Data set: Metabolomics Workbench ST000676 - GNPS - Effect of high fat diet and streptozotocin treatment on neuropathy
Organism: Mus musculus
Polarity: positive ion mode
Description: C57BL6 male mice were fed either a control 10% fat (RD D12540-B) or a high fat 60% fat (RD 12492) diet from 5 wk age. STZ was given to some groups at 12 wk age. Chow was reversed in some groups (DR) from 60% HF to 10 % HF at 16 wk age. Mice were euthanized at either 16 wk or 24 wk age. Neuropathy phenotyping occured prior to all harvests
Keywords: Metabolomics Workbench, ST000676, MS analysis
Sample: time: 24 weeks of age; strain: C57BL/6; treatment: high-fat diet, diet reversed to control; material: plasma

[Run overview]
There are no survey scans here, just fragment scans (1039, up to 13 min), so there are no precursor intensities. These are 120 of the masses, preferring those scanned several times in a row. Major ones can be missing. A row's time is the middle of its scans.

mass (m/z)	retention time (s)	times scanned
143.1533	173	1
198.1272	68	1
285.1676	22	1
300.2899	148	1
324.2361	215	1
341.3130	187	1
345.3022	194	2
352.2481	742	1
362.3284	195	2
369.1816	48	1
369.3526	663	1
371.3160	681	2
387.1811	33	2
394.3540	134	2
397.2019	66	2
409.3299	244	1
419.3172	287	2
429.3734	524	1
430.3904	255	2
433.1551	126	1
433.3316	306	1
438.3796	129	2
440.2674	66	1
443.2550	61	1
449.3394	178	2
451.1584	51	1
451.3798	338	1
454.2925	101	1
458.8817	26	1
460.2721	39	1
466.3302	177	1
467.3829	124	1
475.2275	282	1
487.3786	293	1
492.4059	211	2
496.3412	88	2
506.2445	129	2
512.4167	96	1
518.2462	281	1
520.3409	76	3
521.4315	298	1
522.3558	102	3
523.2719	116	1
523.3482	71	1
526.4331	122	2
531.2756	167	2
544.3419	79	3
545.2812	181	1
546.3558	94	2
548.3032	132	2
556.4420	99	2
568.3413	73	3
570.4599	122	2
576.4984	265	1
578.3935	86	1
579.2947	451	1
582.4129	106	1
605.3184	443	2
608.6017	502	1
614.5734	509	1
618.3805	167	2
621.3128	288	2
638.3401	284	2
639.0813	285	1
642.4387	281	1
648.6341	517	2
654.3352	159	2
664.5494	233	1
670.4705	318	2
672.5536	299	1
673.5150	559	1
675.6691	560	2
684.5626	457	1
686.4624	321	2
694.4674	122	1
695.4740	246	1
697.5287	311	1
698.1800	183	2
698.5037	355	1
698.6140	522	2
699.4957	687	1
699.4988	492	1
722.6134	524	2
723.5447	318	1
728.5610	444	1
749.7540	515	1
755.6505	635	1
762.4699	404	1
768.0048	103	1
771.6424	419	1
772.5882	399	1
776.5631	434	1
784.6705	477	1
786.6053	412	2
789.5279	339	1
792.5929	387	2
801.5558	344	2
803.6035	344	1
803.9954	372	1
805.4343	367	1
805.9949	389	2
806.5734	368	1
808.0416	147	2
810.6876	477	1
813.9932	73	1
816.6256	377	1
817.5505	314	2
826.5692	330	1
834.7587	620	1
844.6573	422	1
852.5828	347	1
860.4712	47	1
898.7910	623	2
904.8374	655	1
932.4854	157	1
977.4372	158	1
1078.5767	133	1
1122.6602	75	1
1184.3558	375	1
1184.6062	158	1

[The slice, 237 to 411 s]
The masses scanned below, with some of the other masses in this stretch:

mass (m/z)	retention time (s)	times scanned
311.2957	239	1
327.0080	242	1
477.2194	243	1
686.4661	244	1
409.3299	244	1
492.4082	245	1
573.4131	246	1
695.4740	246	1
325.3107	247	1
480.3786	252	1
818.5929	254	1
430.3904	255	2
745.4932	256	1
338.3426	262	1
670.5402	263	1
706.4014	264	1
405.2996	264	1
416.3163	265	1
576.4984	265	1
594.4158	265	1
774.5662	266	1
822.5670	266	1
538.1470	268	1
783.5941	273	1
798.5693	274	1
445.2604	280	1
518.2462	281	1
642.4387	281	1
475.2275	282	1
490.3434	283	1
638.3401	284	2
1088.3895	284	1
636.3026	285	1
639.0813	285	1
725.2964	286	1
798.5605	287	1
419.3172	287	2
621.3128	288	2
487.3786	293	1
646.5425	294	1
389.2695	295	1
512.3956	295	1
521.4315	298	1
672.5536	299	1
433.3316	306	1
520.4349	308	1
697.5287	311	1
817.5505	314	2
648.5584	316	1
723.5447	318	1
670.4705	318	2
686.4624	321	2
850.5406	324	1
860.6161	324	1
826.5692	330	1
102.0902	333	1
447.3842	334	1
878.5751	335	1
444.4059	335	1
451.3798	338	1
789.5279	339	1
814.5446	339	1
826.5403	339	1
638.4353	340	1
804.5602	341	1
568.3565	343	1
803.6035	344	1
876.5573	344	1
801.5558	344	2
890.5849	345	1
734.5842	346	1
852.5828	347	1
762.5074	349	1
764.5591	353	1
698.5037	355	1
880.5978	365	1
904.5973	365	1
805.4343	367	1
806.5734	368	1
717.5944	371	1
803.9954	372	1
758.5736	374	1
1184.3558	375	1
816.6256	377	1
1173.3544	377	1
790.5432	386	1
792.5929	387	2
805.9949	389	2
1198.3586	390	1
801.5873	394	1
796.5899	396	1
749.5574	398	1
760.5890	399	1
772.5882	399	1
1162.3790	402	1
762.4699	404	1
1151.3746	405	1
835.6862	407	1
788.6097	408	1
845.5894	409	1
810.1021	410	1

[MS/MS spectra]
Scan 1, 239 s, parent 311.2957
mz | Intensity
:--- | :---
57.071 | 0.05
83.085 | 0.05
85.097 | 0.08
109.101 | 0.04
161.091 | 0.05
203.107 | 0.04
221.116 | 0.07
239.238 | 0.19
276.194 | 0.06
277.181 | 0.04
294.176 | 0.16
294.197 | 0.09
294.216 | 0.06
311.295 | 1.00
Best ion formula, uncertain: C20H39O2+.

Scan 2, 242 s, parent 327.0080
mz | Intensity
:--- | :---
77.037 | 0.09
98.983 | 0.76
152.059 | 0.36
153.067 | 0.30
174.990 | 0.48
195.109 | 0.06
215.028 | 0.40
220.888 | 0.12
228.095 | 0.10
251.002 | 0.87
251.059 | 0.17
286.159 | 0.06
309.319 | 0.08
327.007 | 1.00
Best ion formula, uncertain: C9H19Cl3O4P+.
Peaks:
- 327.007 C9H19Cl3O4P+ (precursor)
- 174.990 C3H9ClO4P+

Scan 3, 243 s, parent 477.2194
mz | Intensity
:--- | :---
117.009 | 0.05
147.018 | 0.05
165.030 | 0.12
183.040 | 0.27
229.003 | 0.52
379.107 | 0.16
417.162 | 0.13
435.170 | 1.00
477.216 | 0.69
Best ion formula, uncertain: C22H39O7P2+. Class: Benzene and substituted derivatives.
Peaks:
- 477.216 C22H39O7P2+ (precursor)
- 435.170 C19H33O7P2+
- 379.107 C15H25O7P2+
- 165.030 C5H10O4P+

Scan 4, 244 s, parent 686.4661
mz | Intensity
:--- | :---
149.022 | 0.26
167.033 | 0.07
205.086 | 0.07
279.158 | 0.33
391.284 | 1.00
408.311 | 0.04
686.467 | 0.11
Best ion formula, uncertain: C40H64NO8+. This ion alone may not settle the call.
Peaks:
- 686.467 C40H64NO8+ (precursor)
- 408.311 C24H42NO4+
- 391.284 C24H39O4+
- 279.158 C16H23O4+
- 205.086 C12H13O3+
- 167.033 C8H7O4+

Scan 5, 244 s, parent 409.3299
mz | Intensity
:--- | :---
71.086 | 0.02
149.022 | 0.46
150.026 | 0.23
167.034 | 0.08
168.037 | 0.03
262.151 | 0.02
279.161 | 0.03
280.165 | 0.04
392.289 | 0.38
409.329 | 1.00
Best ion formula, uncertain: C23H46NaO4+. This ion alone may not settle the call.

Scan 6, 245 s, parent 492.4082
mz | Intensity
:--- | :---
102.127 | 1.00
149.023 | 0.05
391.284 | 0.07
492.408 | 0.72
Best ion formula, uncertain: C30H54NO4+.
Peaks:
- 492.408 C30H54NO4+ (precursor)
- 391.284 C24H39O4+
- 149.023 C8H5O3+

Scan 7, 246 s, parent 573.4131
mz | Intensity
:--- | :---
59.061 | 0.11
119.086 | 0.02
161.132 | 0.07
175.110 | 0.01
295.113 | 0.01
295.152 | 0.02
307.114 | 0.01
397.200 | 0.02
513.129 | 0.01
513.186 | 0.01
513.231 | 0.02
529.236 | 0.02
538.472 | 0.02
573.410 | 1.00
Low-mass fragments fit 161.132 C12H17+, 119.086 C9H11+, 59.061 C2H7N2+.

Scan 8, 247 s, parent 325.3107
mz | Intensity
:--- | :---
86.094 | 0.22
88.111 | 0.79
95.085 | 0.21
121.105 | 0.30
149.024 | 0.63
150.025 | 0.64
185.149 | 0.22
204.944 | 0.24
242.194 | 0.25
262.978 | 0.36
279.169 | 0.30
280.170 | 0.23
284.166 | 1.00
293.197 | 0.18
Best ion formula, uncertain: C21H41O2+. This scan alone may not settle the call.

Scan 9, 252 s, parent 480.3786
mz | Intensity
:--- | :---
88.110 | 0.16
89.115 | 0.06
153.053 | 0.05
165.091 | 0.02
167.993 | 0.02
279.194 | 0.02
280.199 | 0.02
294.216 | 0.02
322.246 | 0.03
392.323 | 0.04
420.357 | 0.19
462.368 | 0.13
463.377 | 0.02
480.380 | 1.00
Losses from the precursor: C2H4O2 to 420.357.

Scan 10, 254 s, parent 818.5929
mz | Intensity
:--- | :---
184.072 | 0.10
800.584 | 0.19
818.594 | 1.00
Best ion formula, uncertain: C44H85NO10P+. This scan alone may not settle the call.
Peaks:
- 818.594 C44H85NO10P+ (precursor)
- 800.584 C44H83NO9P+
- 184.072 C5H15NO4P+

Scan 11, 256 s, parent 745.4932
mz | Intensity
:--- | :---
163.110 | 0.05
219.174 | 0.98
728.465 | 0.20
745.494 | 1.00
[M+NH4]+ of C44H61N3O6; best candidate, uncertain: CC(C)(C)c1cc(Cn2c(=O)n(Cc3cc(C(C)(C)C)c(O)c(C(C)(C)C)c3)c(=O)n(Cc3cc(C(C)(C)C)c(O)c(C(C)(C)C)c3)c2=O)ccc1O. Class: Benzene and substituted derivatives.
Peaks:
- 745.494 C44H65N4O6+ (precursor)
- 728.465 C44H62N3O6+
- 219.174 C15H23O+
- 163.110 C11H15O+
Ranked candidates for C44H61N3O6 [M+NH4]+:
- CC(C)(C)c1cc(Cn2c(=O)n(Cc3cc(C(C)(C)C)c(O)c(C(C)(C)C)c3)c(=O)n(Cc3cc(C(C)(C)C)c(O)c(C(C)(C)C)c3)c2=O)ccc1O, p=0.67
- something else, p=0.33

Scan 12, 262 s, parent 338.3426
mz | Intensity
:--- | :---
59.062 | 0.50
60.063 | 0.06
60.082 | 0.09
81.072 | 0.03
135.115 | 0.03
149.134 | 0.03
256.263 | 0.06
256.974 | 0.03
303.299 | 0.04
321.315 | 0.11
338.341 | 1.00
Composition C22H44NO+; not identified further.

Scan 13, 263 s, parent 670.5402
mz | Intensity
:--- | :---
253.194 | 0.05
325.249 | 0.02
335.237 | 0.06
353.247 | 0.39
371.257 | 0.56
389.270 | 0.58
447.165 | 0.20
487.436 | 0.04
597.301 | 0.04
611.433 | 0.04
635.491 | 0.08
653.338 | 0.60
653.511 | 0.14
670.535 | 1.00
Ion C42H72NO5+, likely [M+NH4]+ of C42H68O5; structure open. Class: Steroids and steroid derivatives.
Peaks:
- 670.535 C42H72NO5+ (precursor)
- 653.511 C42H69O5+
- 487.436 C29H59O5+
- 389.270 C24H37O4+
- 371.257 C24H35O3+
- 353.247 C24H33O2+
- 335.237 C24H31O+
- 253.194 C19H25+

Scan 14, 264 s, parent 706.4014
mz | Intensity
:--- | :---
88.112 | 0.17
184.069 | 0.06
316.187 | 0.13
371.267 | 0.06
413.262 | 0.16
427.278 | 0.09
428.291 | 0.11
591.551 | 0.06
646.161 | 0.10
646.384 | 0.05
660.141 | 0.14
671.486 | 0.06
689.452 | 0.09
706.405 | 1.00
Low-mass fragments fit 88.112 C5H14N+.

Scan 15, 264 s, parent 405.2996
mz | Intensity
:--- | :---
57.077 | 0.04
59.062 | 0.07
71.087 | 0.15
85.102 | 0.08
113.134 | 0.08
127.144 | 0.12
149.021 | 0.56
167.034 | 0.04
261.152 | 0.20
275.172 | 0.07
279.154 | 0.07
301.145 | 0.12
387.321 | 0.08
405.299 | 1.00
Composition C25H41O4+; not identified further. This scan alone may not settle the call.

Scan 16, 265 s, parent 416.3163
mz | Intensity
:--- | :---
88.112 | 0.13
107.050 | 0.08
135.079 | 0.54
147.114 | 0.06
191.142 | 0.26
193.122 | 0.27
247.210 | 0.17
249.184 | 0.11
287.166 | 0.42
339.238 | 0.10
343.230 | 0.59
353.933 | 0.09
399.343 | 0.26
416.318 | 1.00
Low-mass fragments fit 107.050 C7H7O+, 88.112 C5H14N+.

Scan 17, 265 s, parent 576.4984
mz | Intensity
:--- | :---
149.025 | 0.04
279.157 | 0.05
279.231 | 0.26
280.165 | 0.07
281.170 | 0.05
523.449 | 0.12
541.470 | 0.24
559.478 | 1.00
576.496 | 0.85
Composition C36H66NO4+; not identified further. This scan alone may not settle the call.

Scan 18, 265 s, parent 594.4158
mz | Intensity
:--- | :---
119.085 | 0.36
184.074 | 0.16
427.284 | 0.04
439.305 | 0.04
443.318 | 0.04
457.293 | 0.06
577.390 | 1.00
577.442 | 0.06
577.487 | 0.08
Tentative formulas, best first: C37H56NO5+, score 0.39.

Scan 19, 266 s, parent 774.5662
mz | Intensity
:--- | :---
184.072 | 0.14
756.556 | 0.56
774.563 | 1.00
A weak lead: PC 34:2;O, C42H80NO9P, [M+H]+.
Peaks:
- 774.563 C42H81NO9P+ (precursor)
- 756.556 C42H79NO8P+
- 184.072 C5H15NO4P+

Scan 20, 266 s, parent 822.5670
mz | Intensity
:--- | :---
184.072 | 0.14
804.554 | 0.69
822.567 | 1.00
Probably PC 38:6;O, C46H80NO9P, as [M+H]+.
Peaks:
- 822.567 C46H81NO9P+ (precursor)
- 804.554 C46H79NO8P+
- 184.072 C5H15NO4P+

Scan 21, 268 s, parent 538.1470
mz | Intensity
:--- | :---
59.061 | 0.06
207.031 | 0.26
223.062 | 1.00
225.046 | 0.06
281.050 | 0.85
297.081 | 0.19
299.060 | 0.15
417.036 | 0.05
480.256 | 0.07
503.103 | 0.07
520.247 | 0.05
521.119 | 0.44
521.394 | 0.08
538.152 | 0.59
Losses from the precursor: NH3 to 521.119. Low-mass fragments fit 59.061 C2H7N2+.

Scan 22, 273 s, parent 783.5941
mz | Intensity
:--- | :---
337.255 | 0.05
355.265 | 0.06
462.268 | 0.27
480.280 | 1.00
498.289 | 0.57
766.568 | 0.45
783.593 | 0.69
Ion C44H83N2O7S+, likely [M+NH4]+ of C44H79NO7S; structure open.

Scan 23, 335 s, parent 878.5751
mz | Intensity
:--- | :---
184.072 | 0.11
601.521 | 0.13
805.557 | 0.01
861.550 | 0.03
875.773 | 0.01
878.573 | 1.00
Composition C45H85NO13P+; not identified further. Class: Glycerophospholipids.
Peaks:
- 878.573 C45H85NO13P+ (precursor)
- 861.550 C45H82O13P+
- 805.557 C43H82O11P+
- 184.072 C5H15NO4P+

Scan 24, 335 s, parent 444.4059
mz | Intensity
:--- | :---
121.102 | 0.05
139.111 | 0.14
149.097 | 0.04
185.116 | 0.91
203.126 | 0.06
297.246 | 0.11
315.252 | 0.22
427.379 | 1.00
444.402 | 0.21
Ion C26H54NO4+, likely [M+NH4]+ of C26H50O4; structure open. Class: Fatty Acyls.
Peaks:
- 444.402 C26H54NO4+ (precursor)
- 427.379 C26H51O4+
- 315.252 C18H35O4+
- 203.126 C10H19O4+
- 185.116 C10H17O3+
- 149.097 C10H13O+
- 139.111 C9H15O+
- 121.102 C9H13+

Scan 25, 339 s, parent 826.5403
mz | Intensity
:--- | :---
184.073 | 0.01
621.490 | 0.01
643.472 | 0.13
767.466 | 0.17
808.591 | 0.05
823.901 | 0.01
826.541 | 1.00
Ion C46H78NNaO8P+, likely [M+Na]+ of C46H78NO8P; structure open. Class: Glycerophospholipids.
Peaks:
- 826.541 C46H78NNaO8P+ (precursor)
- 767.466 C43H69NaO8P+

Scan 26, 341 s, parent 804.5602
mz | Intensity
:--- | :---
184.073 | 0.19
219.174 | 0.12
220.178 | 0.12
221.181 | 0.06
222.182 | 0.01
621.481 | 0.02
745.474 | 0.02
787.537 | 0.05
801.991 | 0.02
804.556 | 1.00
Appears at about the same time as scan 25, and together they fit one molecule, C46H78NO8P, as [M+Na]+ there and [M+H]+ here. Probably PC 38:7, C46H78NO8P, as [M+H]+. This ion alone may not settle the call.
Peaks:
- 804.556 C46H79NO8P+ (precursor)
- 745.474 C43H70O8P+
- 219.174 C15H23O+
- 184.073 C5H15NO4P+

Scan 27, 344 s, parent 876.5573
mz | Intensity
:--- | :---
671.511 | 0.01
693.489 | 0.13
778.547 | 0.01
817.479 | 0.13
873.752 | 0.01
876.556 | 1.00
Ion C50H80NNaO8P+, likely [M+Na]+ of C50H80NO8P; structure open. Class: Glycerophospholipids.
Peaks:
- 876.556 C50H80NNaO8P+ (precursor)
- 817.479 C47H71NaO8P+

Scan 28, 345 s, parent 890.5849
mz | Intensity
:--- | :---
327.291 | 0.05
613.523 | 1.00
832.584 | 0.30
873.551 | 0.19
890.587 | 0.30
Composition C46H85NO13P+; not identified further. Class: Glycerophospholipids.
Peaks:
- 873.551 C46H82O13P+

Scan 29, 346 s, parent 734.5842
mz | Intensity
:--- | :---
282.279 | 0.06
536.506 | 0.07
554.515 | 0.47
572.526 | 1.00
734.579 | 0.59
Ion C40H80NO10+, likely [M+H]+ of C40H79NO10; structure open. Class: Sphingolipids.
Peaks:
- 734.579 C40H80NO10+ (precursor)
- 572.526 C34H70NO5+
- 554.515 C34H68NO4+
- 536.506 C34H66NO3+
- 282.279 C18H36NO+

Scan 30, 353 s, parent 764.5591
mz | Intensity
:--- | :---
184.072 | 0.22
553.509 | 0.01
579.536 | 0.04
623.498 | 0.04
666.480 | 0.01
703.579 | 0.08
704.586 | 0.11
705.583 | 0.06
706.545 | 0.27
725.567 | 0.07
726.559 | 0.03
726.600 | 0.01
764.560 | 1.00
[M+H]+ of PC O-36:6, C44H78NO7P (rule-based lipid annotation). Only the total of carbons and double bonds is known.
Peaks:
- 764.560 C44H79NO7P+ (precursor)
- 666.480 C38H69NO6P+
- 579.536 C37H71O4+
- 184.072 C5H15NO4P+

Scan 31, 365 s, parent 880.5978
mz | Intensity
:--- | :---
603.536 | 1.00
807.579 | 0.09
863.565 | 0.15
Fragments are those of a phosphatidylinositol. Mass fits PI 36:2, C45H83O13P, as [M+NH4]+. Only the total of carbons and double bonds is known.
Peaks:
- 863.565 C45H84O13P+
- 603.536 C39H71O4+

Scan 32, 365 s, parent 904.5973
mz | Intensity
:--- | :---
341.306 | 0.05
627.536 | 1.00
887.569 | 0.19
Composition C47H87NO13P+; not identified further. Class: Glycerophospholipids.
Peaks:
- 887.569 C47H84O13P+
- 341.306 C21H41O3+

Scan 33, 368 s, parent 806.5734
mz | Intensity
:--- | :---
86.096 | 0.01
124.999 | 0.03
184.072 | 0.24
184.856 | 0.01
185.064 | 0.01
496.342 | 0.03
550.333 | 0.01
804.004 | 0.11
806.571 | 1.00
Level 3: PC 38:6 | C46H80NO8P | [M+H]+.
Peaks:
- 806.571 C46H81NO8P+ (precursor)
- 184.072 C5H15NO4P+
- 124.999 C2H6O4P+
- 86.096 C5H12N+

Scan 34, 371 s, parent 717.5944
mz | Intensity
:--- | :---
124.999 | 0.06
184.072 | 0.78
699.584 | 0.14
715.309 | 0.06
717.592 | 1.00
Level 3: SM 35:1;O2 | C40H81N2O6P | [M+H]+.
Peaks:
- 717.592 C40H82N2O6P+ (precursor)
- 699.584 C40H80N2O5P+
- 184.072 C5H15NO4P+
- 124.999 C2H6O4P+

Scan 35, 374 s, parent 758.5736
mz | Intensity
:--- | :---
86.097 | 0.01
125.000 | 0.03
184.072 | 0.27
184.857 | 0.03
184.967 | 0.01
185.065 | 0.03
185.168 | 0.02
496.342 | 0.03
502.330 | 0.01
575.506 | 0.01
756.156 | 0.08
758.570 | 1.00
Level 3: PC 34:2 | C42H80NO8P | [M+H]+.
Peaks:
- 758.570 C42H81NO8P+ (precursor)
- 502.330 C26H49NO6P+
- 496.342 C24H51NO7P+
- 184.072 C5H15NO4P+
- 125.000 C2H6O4P+
- 86.097 C5H12N+

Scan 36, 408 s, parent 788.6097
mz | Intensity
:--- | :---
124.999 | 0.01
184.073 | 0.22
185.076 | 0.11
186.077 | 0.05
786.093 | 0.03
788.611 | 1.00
Composition C44H85NO8P+; not identified further. Class: Glycerophospholipids. What was isolated is the M+2 isotope of that ion.

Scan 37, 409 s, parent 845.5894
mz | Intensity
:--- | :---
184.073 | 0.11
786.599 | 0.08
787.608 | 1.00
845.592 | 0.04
Best ion formula, uncertain: C49H83NO8P+. What was isolated is the M+1 isotope of that ion.

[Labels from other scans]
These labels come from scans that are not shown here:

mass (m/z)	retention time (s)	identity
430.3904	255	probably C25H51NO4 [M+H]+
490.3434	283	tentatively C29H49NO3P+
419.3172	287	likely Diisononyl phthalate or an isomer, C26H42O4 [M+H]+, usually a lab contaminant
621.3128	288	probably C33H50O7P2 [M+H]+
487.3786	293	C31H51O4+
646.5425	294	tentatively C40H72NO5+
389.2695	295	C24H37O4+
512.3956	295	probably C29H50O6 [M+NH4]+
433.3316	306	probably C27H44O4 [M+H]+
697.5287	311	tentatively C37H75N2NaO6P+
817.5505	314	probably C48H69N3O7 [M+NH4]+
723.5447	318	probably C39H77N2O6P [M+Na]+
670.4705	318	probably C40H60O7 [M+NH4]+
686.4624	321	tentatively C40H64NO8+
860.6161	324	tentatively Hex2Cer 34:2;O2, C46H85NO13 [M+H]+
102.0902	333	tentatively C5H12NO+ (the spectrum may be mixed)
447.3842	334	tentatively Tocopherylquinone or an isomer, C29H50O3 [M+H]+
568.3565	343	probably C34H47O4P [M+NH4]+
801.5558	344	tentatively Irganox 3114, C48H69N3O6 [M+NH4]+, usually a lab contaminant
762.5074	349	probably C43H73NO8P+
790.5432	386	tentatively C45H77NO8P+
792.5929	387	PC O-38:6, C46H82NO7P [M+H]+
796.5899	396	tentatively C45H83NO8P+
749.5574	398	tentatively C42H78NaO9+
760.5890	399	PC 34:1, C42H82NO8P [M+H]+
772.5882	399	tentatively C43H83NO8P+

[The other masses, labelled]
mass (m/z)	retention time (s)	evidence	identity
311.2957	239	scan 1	tentatively C20H39O2+
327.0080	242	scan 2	tentatively C9H19Cl3O4P+
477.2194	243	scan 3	tentatively C22H39O7P2+
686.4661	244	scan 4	tentatively C40H64NO8+
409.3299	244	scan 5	tentatively C23H46NaO4+
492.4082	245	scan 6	tentatively C30H54NO4+
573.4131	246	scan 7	no label
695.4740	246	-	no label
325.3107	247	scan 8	tentatively C21H41O2+
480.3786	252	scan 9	no label
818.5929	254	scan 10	tentatively C44H85NO10P+
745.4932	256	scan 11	tentatively CC(C)(C)c1cc(Cn2c(=O)n(Cc3cc(C(C)(C)C)c(O)c(C(C)(C)C)c3)c(=O)n(Cc3cc(C(C)(C)C)c(O)c(C(C)(C)C)c3)c2=O)ccc1O, C44H61N3O6 [M+NH4]+, usually a lab contaminant
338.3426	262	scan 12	probably C22H44NO+
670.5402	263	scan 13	probably C42H68O5 [M+NH4]+
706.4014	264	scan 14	no label
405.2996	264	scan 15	probably C25H41O4+
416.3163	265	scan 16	no label
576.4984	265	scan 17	probably C36H66NO4+
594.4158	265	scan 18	no label
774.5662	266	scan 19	tentatively PC 34:2;O, C42H80NO9P [M+H]+
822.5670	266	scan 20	likely PC 38:6;O, C46H80NO9P [M+H]+
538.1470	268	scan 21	no label
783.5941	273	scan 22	probably C44H79NO7S [M+NH4]+
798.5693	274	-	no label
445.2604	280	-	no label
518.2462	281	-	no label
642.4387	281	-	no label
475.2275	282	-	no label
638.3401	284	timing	probably [M+NH4]+ of the molecule that gives 621.3128 (C33H50O7P2)
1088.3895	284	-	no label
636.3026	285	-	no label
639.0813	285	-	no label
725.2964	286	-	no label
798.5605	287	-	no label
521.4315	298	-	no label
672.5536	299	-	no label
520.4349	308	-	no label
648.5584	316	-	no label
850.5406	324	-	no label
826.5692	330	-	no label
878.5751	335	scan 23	C45H85NO13P+
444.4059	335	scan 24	probably C26H50O4 [M+NH4]+
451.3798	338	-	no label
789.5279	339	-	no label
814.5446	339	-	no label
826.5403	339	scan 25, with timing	probably [M+Na]+ of the molecule that gives 804.5602 (likely PC 38:7)
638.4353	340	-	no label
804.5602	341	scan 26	likely PC 38:7, C46H78NO8P [M+H]+
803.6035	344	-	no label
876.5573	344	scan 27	probably C50H80NO8P [M+Na]+
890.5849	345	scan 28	C46H85NO13P+
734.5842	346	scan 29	probably C40H79NO10 [M+H]+
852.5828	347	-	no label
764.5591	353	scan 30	PC O-36:6, C44H78NO7P [M+H]+
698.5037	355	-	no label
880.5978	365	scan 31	PI 36:2, C45H83O13P [M+NH4]+
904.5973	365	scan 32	C47H87NO13P+
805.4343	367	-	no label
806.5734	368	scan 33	PC 38:6, C46H80NO8P [M+H]+
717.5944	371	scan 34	SM 35:1;O2, C40H81N2O6P [M+H]+
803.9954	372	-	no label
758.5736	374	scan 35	PC 34:2, C42H80NO8P [M+H]+
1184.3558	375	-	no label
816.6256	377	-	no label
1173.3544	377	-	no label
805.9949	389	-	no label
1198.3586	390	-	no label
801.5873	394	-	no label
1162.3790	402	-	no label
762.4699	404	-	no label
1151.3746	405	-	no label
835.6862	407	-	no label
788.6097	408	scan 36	perhaps an isotope peak of C44H85NO8P+
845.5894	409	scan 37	perhaps an isotope peak of C49H83NO8P+
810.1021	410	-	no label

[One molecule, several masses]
- At 288 s, 2 masses probably come from one molecule, C33H50O7P2: 621.3128 [M+H]+ and 638.3401 [M+NH4]+.
- At 341 s, 2 masses probably come from one molecule, likely PC 38:7 (C46H78NO8P): 804.5602 [M+H]+ and 826.5403 [M+Na]+.